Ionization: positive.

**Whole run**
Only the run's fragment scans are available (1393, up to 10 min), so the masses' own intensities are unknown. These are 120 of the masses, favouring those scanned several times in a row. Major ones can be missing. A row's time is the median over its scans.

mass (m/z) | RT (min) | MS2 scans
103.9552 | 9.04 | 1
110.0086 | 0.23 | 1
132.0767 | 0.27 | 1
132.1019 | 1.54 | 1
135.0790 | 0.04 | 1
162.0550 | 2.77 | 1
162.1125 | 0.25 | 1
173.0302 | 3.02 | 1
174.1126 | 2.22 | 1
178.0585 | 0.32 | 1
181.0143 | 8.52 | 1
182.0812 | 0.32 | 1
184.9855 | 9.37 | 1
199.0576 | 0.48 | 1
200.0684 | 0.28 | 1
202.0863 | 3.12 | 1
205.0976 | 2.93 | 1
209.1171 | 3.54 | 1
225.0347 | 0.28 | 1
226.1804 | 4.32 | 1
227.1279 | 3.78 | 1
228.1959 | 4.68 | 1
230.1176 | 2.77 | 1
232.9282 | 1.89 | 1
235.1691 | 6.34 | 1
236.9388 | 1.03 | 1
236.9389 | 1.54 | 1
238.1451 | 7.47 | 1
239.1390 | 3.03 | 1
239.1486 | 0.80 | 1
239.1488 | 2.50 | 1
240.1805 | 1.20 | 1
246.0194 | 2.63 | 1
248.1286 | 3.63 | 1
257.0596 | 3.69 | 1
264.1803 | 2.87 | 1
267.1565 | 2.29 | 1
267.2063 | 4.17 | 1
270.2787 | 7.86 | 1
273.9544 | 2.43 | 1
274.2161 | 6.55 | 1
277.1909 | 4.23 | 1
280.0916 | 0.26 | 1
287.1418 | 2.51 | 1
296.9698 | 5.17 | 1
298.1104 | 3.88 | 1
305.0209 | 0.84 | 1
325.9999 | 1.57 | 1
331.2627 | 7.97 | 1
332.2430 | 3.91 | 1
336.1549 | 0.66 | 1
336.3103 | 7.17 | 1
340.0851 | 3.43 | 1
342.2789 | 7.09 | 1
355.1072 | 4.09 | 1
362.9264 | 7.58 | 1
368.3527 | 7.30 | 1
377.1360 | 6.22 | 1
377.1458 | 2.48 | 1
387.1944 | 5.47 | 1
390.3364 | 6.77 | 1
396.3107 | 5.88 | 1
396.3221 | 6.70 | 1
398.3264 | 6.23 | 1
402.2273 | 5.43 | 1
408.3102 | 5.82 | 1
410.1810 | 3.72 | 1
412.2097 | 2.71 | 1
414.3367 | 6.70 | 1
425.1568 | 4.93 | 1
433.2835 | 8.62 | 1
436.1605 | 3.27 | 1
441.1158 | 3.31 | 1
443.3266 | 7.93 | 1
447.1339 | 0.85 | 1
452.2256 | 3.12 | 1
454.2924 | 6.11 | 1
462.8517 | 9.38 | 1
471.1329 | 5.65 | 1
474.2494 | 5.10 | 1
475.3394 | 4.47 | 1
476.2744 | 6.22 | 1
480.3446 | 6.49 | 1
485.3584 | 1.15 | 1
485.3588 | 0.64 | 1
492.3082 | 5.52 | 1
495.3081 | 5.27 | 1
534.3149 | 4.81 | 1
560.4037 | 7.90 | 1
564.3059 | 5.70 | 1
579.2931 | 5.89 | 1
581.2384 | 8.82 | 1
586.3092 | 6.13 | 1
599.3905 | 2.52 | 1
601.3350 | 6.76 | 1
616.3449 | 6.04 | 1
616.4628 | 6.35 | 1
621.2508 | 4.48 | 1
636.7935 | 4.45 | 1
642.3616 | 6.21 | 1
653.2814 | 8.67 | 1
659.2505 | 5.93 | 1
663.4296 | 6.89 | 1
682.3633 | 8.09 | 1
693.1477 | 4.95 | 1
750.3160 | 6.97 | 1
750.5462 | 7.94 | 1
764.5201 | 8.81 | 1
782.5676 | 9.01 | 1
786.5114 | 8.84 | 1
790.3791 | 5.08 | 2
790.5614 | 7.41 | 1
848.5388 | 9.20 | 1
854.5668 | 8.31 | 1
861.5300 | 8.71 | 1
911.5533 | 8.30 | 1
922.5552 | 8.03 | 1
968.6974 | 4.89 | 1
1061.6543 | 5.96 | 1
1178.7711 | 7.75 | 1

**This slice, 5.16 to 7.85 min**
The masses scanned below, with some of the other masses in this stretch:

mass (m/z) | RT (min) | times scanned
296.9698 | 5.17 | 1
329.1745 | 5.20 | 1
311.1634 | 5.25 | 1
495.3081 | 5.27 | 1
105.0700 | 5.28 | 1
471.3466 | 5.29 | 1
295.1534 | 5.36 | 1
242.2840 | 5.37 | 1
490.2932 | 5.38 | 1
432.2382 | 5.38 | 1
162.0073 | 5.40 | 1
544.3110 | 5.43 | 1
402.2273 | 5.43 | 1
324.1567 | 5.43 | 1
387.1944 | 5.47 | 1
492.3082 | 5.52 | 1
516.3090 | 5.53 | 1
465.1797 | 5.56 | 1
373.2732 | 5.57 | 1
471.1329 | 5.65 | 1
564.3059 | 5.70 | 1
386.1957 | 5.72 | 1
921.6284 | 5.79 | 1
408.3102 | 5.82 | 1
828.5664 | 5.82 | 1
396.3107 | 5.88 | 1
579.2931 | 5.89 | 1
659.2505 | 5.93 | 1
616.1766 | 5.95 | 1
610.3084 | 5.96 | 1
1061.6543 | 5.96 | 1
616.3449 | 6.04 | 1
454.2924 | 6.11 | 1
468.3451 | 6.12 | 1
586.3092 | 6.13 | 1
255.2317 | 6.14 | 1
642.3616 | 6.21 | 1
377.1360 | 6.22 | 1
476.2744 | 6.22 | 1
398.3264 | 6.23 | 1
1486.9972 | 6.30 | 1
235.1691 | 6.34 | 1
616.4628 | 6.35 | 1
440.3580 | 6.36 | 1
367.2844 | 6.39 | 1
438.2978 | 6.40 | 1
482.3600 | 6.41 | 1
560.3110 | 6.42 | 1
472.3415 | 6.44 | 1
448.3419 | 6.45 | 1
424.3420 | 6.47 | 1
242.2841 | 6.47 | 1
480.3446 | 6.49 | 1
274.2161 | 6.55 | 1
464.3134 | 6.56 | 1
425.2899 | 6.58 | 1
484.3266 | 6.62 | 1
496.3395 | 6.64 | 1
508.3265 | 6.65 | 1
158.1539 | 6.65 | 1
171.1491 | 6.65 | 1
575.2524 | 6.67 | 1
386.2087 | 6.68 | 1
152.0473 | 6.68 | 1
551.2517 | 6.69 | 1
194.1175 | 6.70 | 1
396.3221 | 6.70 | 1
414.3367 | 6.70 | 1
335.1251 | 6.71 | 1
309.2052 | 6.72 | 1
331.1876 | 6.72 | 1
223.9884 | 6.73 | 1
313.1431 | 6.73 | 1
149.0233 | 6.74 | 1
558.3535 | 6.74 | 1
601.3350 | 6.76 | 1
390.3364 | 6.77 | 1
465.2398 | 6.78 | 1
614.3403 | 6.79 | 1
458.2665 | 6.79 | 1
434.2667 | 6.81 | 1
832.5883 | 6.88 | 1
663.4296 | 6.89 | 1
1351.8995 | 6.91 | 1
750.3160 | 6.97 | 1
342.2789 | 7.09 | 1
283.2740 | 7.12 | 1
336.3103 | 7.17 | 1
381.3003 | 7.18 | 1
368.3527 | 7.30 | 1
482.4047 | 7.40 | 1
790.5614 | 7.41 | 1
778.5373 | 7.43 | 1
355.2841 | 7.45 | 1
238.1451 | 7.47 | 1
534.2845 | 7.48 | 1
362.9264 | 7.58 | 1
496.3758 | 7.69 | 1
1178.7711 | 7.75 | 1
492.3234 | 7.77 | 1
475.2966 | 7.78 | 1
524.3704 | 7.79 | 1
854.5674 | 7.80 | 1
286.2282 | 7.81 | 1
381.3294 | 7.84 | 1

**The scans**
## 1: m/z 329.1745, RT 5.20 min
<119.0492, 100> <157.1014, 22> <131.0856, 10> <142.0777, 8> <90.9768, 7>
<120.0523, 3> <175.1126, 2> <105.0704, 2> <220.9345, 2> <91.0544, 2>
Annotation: Tentative composition C20H25O4+.
Annotated peaks: 119.0492 = C8H7O+ | 131.0856 = C10H11+ | 157.1014 = C12H13+

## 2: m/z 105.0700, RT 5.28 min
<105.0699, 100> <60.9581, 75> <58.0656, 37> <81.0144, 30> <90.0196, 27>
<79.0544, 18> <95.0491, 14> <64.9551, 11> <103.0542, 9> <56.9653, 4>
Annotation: Tentative composition C8H9+.

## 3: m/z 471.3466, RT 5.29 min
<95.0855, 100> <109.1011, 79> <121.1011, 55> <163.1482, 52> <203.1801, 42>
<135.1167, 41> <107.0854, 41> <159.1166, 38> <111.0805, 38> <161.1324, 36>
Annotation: Composition C30H47O4+; not identified further. Likely class: Prenol lipids.
Annotated peaks: 95.0855 = C7H11+ | 107.0854 = C8H11+ | 109.1011 = C8H13+ | 111.0805 = C7H11O+ | 121.1011 = C9H13+ | 135.1167 = C10H15+ | 159.1166 = C12H15+ | 161.1324 = C12H17+ | 163.1482 = C12H19+ | 203.1801 = C15H23+

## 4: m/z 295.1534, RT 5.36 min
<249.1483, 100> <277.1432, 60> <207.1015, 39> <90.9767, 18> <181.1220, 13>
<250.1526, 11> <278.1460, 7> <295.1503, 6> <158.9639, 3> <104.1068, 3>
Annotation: Tentative composition C16H23O5+.
Annotated peaks: 181.1220 = C11H17O2+ | 207.1015 = C12H15O3+ (C4H8O2 lost) | 249.1483 = C15H21O3+ (CH2O2 lost) | 277.1432 = C16H21O4+ (H2O lost)

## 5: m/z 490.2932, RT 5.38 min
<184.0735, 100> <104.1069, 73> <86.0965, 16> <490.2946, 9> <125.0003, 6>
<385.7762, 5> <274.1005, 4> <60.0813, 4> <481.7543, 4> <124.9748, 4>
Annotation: LPC 16:3, C24H44NO7P, [M+H]+; lysophosphatidylcholine by its class-specific fragments.
Annotated peaks: 60.0813 = C3H10N+ | 86.0965 = C5H12N+ | 104.1069 = C5H14NO+ | 125.0003 = C2H6O4P+ | 184.0735 = C5H15NO4P+ | 490.2946 = C24H45NO7P+ precursor

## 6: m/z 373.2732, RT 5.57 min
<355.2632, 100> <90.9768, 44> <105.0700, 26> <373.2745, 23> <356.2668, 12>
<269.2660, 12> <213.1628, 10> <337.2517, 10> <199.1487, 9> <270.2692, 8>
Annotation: Composition C24H37O3+; not identified further.
Annotated peaks: 105.0700 = C8H9+ | 199.1487 = C15H19+ | 337.2517 = C24H33O+ (2 H2O lost) | 355.2632 = C24H35O2+ (H2O lost) | 373.2745 = C24H37O3+ precursor

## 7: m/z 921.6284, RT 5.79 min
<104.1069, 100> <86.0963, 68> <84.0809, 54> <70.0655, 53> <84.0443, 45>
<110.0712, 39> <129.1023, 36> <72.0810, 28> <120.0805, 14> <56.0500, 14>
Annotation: By mass alone: 129.1023 C6H13N2O+, 120.0805 C8H10N+, 110.0712 C5H8N3+, 104.1069 C5H14NO+, 86.0963 C5H12N+, 84.0809 C5H10N+, 84.0443 C4H6NO+, 72.0810 C4H10N+, 70.0655 C4H8N+, 56.0500 C3H6N+. Commonly read as 110.0712 (histidine immonium), 104.1069 (choline), 84.0809 (lysine or pipecolate immonium), though other structures fit.

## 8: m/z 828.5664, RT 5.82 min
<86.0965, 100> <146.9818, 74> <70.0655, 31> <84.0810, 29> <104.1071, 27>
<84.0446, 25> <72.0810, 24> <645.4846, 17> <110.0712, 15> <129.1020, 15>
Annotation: By mass alone: 129.1020 C6H13N2O+, 110.0712 C5H8N3+, 104.1071 C5H14NO+, 86.0965 C5H12N+, 84.0810 C5H10N+, 84.0446 C4H6NO+, 72.0810 C4H10N+, 70.0655 C4H8N+. Commonly read as 110.0712 (histidine immonium), 104.1071 (choline), 84.0810 (lysine or pipecolate immonium), though other structures fit.

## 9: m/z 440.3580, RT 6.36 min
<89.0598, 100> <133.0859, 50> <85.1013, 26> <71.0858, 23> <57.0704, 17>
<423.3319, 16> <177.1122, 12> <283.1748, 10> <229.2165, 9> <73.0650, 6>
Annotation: C22H50NO7+; most likely C22H46O7 as [M+NH4]+. No structure assigned.
Structure candidates for C22H46O7 [M+NH4]+, most likely first: CCCCCCCCCCOCCOCCOCCOCCOCCOCCO: 0.45 | CC(C)CCCCCCCOCCOCCOCCOCCOCCOCCO: 0.06 | none of these: 0.49
Annotated peaks: 57.0704 = C4H9+ | 71.0858 = C5H11+ | 73.0650 = C4H9O+ | 85.1013 = C6H13+ | 89.0598 = C4H9O2+ | 133.0859 = C6H13O3+ | 177.1122 = C8H17O4+ | 229.2165 = C14H29O2+ | 283.1748 = C12H27O7+ | 423.3319 = C22H47O7+ (NH3 lost)

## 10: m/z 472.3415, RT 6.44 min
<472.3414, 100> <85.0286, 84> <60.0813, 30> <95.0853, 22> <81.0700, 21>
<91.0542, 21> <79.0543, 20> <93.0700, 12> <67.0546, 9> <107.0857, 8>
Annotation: C29H46NO4, [M]+: CAR 22:6 or an isomer (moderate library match).
Annotated peaks: 79.0543 = C6H7+ | 81.0700 = C6H9+ | 85.0286 = C4H5O2+ | 91.0542 = C7H7+ | 93.0700 = C7H9+ | 95.0853 = C7H11+ | 107.0857 = C8H11+ | 472.3414 = C29H46NO4+ precursor

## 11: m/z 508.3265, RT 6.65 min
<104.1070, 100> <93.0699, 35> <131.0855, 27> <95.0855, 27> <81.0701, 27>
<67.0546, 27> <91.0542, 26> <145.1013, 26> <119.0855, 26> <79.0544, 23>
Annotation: Tentative composition C28H46NO7+.
Annotated peaks: 67.0546 = C5H7+ | 79.0544 = C6H7+ | 81.0701 = C6H9+ | 91.0542 = C7H7+ | 93.0699 = C7H9+ | 95.0855 = C7H11+ | 104.1070 = C5H14NO+ | 119.0855 = C9H11+ | 131.0855 = C10H11+ | 145.1013 = C11H13+

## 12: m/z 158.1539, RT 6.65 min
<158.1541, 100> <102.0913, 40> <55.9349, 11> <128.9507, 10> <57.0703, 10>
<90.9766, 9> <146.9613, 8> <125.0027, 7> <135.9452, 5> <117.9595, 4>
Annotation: C9H20NO+; most likely C9H19NO as [M+H]+. No structure assigned.

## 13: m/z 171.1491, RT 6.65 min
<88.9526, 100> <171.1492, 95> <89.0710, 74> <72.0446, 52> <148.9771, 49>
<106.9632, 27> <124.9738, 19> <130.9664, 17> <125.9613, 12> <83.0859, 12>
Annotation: C9H19N2O+; most likely C9H18N2O as [M+H]+. No structure assigned.

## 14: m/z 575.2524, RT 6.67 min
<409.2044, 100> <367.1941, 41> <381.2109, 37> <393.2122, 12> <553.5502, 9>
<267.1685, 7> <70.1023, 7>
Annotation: Candidate ion formulas, none certain: C27H43O11S+, score 0.21.

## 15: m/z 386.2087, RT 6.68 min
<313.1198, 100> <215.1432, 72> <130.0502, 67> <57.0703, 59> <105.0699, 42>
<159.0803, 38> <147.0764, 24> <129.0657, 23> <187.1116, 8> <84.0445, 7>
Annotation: By mass alone: 147.0764 C5H11N2O3+, 130.0502 C5H8NO3+, 129.0657 C5H9N2O2+, 105.0699 C8H9+, 84.0445 C4H6NO+, 57.0703 C4H9+.

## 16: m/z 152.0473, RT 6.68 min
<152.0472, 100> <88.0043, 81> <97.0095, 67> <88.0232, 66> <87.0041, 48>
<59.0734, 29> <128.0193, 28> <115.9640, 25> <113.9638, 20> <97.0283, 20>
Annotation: By mass alone: 97.0283 C5H5O2+.

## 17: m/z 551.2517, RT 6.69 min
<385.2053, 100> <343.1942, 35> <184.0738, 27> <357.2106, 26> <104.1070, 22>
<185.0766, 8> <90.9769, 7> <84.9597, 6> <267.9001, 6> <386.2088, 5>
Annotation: Tentatively the lipid SQMG 16:3 (C25H42O11S, [M+H]+). The call may need more than this one scan.
Annotated peaks: 343.1942 = C18H31O4S+ | 357.2106 = C19H33O4S+ | 385.2053 = C20H33O5S+

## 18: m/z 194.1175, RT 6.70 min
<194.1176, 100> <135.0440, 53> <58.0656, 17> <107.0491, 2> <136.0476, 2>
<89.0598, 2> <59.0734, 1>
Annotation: Tentatively (4-carboxyphenyl)methyl-trimethylazanium, C[N+](C)(C)Cc1ccc(C(=O)O)cc1 (C11H16NO2, [M]+).
Structure candidates for C11H16NO2 [M]+, most likely first: (4-carboxyphenyl)methyl-trimethylazanium, C[N+](C)(C)Cc1ccc(C(=O)O)cc1: 0.58 | (3-carboxyphenyl)methyl-trimethylazanium, C[N+](C)(C)Cc1cccc(C(=O)O)c1: 0.06 | none of these: 0.36
Annotated peaks: 58.0656 = C3H8N+ | 107.0491 = C7H7O+ (C4H9NO lost) | 135.0440 = C8H7O2+ (C3H9N lost) | 194.1176 = C11H16NO2+ precursor

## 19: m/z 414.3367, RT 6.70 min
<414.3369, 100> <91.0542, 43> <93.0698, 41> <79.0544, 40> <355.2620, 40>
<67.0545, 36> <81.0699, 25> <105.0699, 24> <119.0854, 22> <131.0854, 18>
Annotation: Likely the lipid FA 22:6 ester of choline (C27H44NO2, [M]+).
Annotated peaks: 67.0545 = C5H7+ | 79.0544 = C6H7+ | 81.0699 = C6H9+ | 91.0542 = C7H7+ | 93.0698 = C7H9+ | 105.0699 = C8H9+ | 119.0854 = C9H11+ | 131.0854 = C10H11+ | 355.2620 = C24H35O2+ (C3H9N lost) | 414.3369 = C27H44NO2+ precursor

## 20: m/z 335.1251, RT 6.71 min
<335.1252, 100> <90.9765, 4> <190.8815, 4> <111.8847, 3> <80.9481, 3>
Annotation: Tentative composition C19H20NaO4+. A better scan would help confirm this.

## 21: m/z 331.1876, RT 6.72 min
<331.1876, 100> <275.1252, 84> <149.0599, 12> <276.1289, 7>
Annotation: Tentative composition C18H28NaO4+. A better scan would help confirm this.
Annotated peaks: 149.0599 = C9H9O2+ | 275.1252 = C14H20NaO4+ (C4H8 lost) | 331.1876 = C18H28NaO4+ precursor

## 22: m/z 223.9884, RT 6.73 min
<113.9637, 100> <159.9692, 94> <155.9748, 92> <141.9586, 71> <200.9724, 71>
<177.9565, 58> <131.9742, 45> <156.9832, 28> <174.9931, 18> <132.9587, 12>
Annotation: Reads as inorganic or metal-containing ion.

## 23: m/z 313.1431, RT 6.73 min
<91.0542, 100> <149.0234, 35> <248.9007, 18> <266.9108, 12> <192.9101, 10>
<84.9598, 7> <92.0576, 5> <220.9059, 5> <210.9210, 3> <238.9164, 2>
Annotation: [M+H]+ of C19H20O4: Benzyl butyl phthalate, CCCCOC(=O)c1ccccc1C(=O)OCc1ccccc1, or an isomer much like it.
Annotated peaks: 91.0542 = C7H7+ | 149.0234 = C8H5O3+

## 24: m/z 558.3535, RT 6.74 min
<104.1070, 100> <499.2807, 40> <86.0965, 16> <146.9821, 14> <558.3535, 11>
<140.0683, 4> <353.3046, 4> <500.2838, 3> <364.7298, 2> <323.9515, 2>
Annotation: Tentatively the lipid LPC 19:1 (C27H54NO7P, [M+Na]+).
Annotated peaks: 86.0965 = C5H12N+ | 104.1070 = C5H14NO+ | 140.0683 = C5H11NNaO2+ | 146.9821 = C2H5NaO4P+ | 499.2807 = C24H45NaO7P+ (C3H9N lost) | 558.3535 = C27H54NNaO7P+ precursor

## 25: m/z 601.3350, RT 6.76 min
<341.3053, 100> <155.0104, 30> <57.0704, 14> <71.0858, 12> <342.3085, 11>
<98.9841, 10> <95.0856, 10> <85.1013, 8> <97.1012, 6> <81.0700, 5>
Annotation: Likely the lipid LPI 18:0 (C27H53O12P, [M+H]+).
Annotated peaks: 57.0704 = C4H9+ | 71.0858 = C5H11+ | 81.0700 = C6H9+ | 85.1013 = C6H13+ | 95.0856 = C7H11+ | 97.1012 = C7H13+ | 98.9841 = H4O4P+ | 155.0104 = C3H8O5P+ | 341.3053 = C21H41O3+

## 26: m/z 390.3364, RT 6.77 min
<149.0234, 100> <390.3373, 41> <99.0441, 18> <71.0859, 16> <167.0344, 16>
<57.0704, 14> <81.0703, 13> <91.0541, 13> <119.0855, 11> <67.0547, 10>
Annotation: Tentative composition C25H44NO2+.

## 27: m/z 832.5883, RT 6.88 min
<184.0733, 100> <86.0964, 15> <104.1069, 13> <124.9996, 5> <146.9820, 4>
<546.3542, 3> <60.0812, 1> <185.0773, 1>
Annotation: [M+H]+ of PC 40:7, C48H82NO8P.
Annotated peaks: 86.0964 = C5H12N+ | 104.1069 = C5H14NO+ | 124.9996 = C2H6O4P+ | 184.0733 = C5H15NO4P+

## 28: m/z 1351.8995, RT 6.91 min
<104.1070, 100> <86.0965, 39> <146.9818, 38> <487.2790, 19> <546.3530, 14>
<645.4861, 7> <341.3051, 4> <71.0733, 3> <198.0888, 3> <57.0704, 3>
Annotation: By mass alone: 104.1070 C5H14NO+, 86.0965 C5H12N+. Commonly read as 104.1070 (choline), though other structures fit.

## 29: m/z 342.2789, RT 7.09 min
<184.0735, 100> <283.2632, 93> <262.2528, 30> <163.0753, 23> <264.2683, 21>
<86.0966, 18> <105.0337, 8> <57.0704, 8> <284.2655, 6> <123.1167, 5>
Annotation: By mass alone: 123.1167 C9H15+, 86.0966 C5H12N+, 57.0704 C4H9+.

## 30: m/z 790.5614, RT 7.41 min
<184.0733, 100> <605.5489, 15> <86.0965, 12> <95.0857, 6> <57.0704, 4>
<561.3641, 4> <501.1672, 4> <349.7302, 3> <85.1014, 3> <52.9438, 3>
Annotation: C42H81NO10P+; most likely C42H80NO10P as [M+H]+. No structure assigned.
Annotated peaks: 86.0965 = C5H12N+ | 95.0857 = C7H11+ | 184.0733 = C5H15NO4P+ | 605.5489 = C39H73O4+

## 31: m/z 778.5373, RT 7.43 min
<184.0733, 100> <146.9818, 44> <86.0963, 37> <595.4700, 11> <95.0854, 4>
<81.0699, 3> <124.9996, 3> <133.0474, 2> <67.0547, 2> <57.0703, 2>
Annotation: Composition C42H78NNaO8P+; not identified further.
Annotated peaks: 86.0963 = C5H12N+ | 146.9818 = C2H5NaO4P+

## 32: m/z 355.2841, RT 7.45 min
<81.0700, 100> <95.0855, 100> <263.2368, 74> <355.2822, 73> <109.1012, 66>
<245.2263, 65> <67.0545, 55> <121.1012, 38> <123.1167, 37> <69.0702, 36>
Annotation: Tentative: MG 18:2 (C21H38O4, [M+H]+).
Annotated peaks: 81.0700 = C6H9+ | 95.0855 = C7H11+ | 109.1012 = C8H13+ | 121.1012 = C9H13+ | 123.1167 = C9H15+ | 245.2263 = C18H29+ | 263.2368 = C18H31O+ (C3H8O3 lost) | 355.2822 = C21H39O4+ precursor

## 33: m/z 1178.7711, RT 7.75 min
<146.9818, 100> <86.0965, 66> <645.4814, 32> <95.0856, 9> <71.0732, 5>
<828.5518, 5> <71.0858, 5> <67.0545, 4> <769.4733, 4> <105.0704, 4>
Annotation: By mass alone: 95.0856 C7H11+, 86.0965 C5H12N+. Commonly read as 86.0965 (leucine or isoleucine immonium), though other structures fit.

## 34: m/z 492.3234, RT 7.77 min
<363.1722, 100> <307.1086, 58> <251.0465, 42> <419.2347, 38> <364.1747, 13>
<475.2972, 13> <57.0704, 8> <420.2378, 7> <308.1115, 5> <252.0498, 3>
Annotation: Tentatively bis(2,4-ditert-butylphenyl) hydrogen phosphate, CC(C)(C)c1ccc(OP(=O)(O)Oc2ccc(C(C)(C)C)cc2C(C)(C)C)c(C(C)(C)C)c1 (C28H43O4P, [M+NH4]+).
Structure candidates for C28H43O4P [M+NH4]+, most likely first: bis(2,4-ditert-butylphenyl) hydrogen phosphate, CC(C)(C)c1ccc(OP(=O)(O)Oc2ccc(C(C)(C)C)cc2C(C)(C)C)c(C(C)(C)C)c1: 0.64 | bis(2,6-ditert-butylphenyl) hydrogen phosphate, CC(C)(C)c1cccc(C(C)(C)C)c1OP(=O)(O)Oc1c(C(C)(C)C)cccc1C(C)(C)C: 0.04 | bis(3,5-ditert-butylphenyl) hydrogen phosphate, CC(C)(C)c1cc(OP(=O)(O)Oc2cc(C(C)(C)C)cc(C(C)(C)C)c2)cc(C(C)(C)C)c1: 0.03 | none of these: 0.29
Annotated peaks: 57.0704 = C4H9+ | 251.0465 = C12H12O4P+ | 307.1086 = C16H20O4P+ | 363.1722 = C20H28O4P+ | 419.2347 = C24H36O4P+ (C4H11N lost) | 475.2972 = C28H44O4P+ (NH3 lost)

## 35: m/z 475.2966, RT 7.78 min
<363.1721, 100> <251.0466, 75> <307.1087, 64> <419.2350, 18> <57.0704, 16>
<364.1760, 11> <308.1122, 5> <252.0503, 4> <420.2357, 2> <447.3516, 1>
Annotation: Appears at about the same time as scan 34, and together they fit one molecule, C28H43O4P, as [M+NH4]+ there and [M+H]+ here. So this ion is probably C28H44O4P+.
Annotated peaks: 57.0704 = C4H9+ | 251.0466 = C12H12O4P+ | 307.1087 = C16H20O4P+ | 363.1721 = C20H28O4P+ | 419.2350 = C24H36O4P+ (C4H8 lost)

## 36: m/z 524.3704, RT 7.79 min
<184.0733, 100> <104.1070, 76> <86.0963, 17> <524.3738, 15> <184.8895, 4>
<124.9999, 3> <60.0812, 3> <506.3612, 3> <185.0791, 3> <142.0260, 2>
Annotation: Lipid: LPC 18:0 (C26H54NO7P, [M+H]+).
Annotated peaks: 86.0963 = C5H12N+ | 104.1070 = C5H14NO+ | 184.0733 = C5H15NO4P+ | 524.3738 = C26H55NO7P+ precursor

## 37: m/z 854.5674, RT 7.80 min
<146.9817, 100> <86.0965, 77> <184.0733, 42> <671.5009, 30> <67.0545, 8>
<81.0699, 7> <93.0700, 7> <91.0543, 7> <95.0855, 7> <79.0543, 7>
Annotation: C48H82NNaO8P+; most likely C48H82NO8P as [M+Na]+. No structure assigned. Likely class: Glycerophospholipids.
Annotated peaks: 67.0545 = C5H7+ | 79.0543 = C6H7+ | 81.0699 = C6H9+ | 86.0965 = C5H12N+ | 91.0543 = C7H7+ | 93.0700 = C7H9+ | 95.0855 = C7H11+ | 146.9817 = C2H5NaO4P+

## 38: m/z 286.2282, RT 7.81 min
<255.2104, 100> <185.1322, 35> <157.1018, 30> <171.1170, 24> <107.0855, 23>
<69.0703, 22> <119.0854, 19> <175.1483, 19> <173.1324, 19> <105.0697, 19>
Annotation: By mass alone: 173.1324 C13H17+, 171.1170 C13H15+, 157.1018 C12H13+, 119.0854 C9H11+, 107.0855 C8H11+, 105.0697 C8H9+, 69.0703 C5H9+.

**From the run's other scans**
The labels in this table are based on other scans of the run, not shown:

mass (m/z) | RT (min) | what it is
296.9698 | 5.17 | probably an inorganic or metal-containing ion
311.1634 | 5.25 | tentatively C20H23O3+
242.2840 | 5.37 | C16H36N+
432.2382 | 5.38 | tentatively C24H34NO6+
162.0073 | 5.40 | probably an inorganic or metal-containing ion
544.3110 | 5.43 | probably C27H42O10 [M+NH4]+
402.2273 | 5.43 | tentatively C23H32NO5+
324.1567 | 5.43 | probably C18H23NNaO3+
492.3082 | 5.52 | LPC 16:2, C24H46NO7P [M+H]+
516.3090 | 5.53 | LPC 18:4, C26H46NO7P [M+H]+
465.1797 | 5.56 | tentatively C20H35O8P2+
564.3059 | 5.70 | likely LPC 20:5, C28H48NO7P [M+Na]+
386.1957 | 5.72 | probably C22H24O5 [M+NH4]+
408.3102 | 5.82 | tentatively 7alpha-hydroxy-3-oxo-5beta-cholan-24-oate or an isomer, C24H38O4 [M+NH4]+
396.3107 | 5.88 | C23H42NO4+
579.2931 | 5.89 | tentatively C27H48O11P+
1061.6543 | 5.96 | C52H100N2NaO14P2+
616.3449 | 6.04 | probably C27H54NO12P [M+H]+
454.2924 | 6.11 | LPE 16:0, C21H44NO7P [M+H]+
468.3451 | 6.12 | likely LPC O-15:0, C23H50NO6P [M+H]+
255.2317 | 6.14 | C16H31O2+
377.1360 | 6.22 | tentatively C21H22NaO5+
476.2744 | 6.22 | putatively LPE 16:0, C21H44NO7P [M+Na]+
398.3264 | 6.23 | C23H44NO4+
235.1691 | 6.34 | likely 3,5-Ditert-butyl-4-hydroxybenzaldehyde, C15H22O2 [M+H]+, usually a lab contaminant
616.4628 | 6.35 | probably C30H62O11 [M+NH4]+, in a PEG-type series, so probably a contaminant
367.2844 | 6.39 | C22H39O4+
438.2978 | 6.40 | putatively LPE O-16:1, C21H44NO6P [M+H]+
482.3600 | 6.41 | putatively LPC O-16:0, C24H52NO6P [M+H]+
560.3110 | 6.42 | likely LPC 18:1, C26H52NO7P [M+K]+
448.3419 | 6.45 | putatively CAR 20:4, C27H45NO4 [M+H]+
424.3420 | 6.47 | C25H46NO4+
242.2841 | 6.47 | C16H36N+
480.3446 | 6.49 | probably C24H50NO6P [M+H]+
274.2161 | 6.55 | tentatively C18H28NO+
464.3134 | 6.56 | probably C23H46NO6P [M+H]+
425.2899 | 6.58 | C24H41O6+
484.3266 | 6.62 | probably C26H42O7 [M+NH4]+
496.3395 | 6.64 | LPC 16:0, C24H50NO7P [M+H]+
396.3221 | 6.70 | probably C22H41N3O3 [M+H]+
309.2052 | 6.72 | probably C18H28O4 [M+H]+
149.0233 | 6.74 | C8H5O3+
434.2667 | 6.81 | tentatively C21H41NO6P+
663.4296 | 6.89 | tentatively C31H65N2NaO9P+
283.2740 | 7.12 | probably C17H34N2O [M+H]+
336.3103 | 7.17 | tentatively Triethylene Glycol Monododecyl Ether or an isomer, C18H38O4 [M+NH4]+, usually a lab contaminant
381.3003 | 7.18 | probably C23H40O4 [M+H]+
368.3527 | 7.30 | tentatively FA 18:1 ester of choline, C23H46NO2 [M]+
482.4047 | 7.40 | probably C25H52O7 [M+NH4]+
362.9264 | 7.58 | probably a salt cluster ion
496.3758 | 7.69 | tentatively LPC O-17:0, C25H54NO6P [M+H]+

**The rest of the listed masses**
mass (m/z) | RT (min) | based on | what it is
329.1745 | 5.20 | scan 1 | tentatively C20H25O4+
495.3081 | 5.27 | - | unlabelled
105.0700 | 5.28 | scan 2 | tentatively C8H9+
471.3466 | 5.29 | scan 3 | C30H47O4+
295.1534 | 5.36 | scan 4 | tentatively C16H23O5+
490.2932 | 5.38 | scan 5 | LPC 16:3, C24H44NO7P [M+H]+
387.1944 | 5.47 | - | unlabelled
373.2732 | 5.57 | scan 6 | C24H37O3+
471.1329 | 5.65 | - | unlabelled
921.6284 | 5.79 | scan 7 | unlabelled
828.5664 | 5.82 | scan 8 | unlabelled
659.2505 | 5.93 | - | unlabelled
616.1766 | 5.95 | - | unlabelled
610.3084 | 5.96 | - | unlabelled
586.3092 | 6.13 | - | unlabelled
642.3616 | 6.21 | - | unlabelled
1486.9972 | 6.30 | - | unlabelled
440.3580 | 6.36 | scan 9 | probably C22H46O7 [M+NH4]+, in a PEG-type series, so probably a contaminant
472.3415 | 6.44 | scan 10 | tentatively CAR 22:6 or an isomer, C29H46NO4 [M]+
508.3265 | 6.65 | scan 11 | tentatively C28H46NO7+
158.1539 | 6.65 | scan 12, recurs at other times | probably C9H19NO [M+H]+ (perhaps background, or a peak's tail)
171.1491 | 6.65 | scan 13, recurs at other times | probably C9H18N2O [M+H]+ (perhaps background, or a peak's tail)
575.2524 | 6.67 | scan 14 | unlabelled
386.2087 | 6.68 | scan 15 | unlabelled
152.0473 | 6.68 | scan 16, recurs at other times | unlabelled (perhaps background, or a peak's tail)
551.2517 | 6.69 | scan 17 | tentatively SQMG 16:3, C25H42O11S [M+H]+
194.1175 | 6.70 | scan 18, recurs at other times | tentatively (4-carboxyphenyl)methyl-trimethylazanium, C11H16NO2 [M]+, usually a lab contaminant (perhaps background, or a peak's tail)
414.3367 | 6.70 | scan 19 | likely FA 22:6 ester of choline, C27H44NO2 [M]+
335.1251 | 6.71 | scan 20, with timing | probably [M+Na]+ of the molecule that gives 313.1431 (Benzyl butyl phthalate or an isomer), usually a lab contaminant
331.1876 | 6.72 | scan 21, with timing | probably [M+Na]+ of the molecule that gives 309.2052 (C18H28O4)
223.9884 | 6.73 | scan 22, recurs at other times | probably an inorganic or metal-containing ion (perhaps background, or a peak's tail)
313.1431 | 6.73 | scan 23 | Benzyl butyl phthalate or an isomer, C19H20O4 [M+H]+, usually a lab contaminant
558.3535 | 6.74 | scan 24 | tentatively LPC 19:1, C27H54NO7P [M+Na]+
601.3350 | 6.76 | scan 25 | likely LPI 18:0, C27H53O12P [M+H]+
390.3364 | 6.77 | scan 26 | tentatively C25H44NO2+
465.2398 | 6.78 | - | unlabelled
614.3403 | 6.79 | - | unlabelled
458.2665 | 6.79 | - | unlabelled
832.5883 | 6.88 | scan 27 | PC 40:7, C48H82NO8P [M+H]+
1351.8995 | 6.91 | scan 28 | unlabelled
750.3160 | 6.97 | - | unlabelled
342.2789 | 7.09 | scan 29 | unlabelled
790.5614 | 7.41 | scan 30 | probably C42H80NO10P [M+H]+
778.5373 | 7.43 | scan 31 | C42H78NNaO8P+
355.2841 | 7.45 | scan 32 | tentatively MG 18:2 or an isomer, C21H38O4 [M+H]+
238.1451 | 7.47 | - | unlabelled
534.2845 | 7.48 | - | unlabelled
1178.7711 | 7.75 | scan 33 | unlabelled
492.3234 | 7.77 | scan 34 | tentatively bis(2,4-ditert-butylphenyl) hydrogen phosphate, C28H43O4P [M+NH4]+, usually a lab contaminant
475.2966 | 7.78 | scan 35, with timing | probably [M+H]+ of the molecule that gives 492.3234 (C28H43O4P), usually a lab contaminant
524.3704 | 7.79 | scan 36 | LPC 18:0, C26H54NO7P [M+H]+
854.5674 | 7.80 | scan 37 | probably C48H82NO8P [M+Na]+
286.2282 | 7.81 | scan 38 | unlabelled
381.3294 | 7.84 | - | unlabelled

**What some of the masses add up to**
- At 6.72 min, 2 masses probably come from one molecule, C18H28O4: 309.2052 [M+H]+ and 331.1876 [M+Na]+.
- At 6.73 min, 2 masses probably come from one molecule, Benzyl butyl phthalate or an isomer (C19H20O4), usually a lab contaminant: 313.1431 [M+H]+ and 335.1251 [M+Na]+.
- At 7.77 min, 2 masses probably come from one molecule, tentatively bis(2,4-ditert-butylphenyl) hydrogen phosphate (C28H43O4P), usually a lab contaminant: 492.3234 [M+NH4]+ and 475.2966 [M+H]+.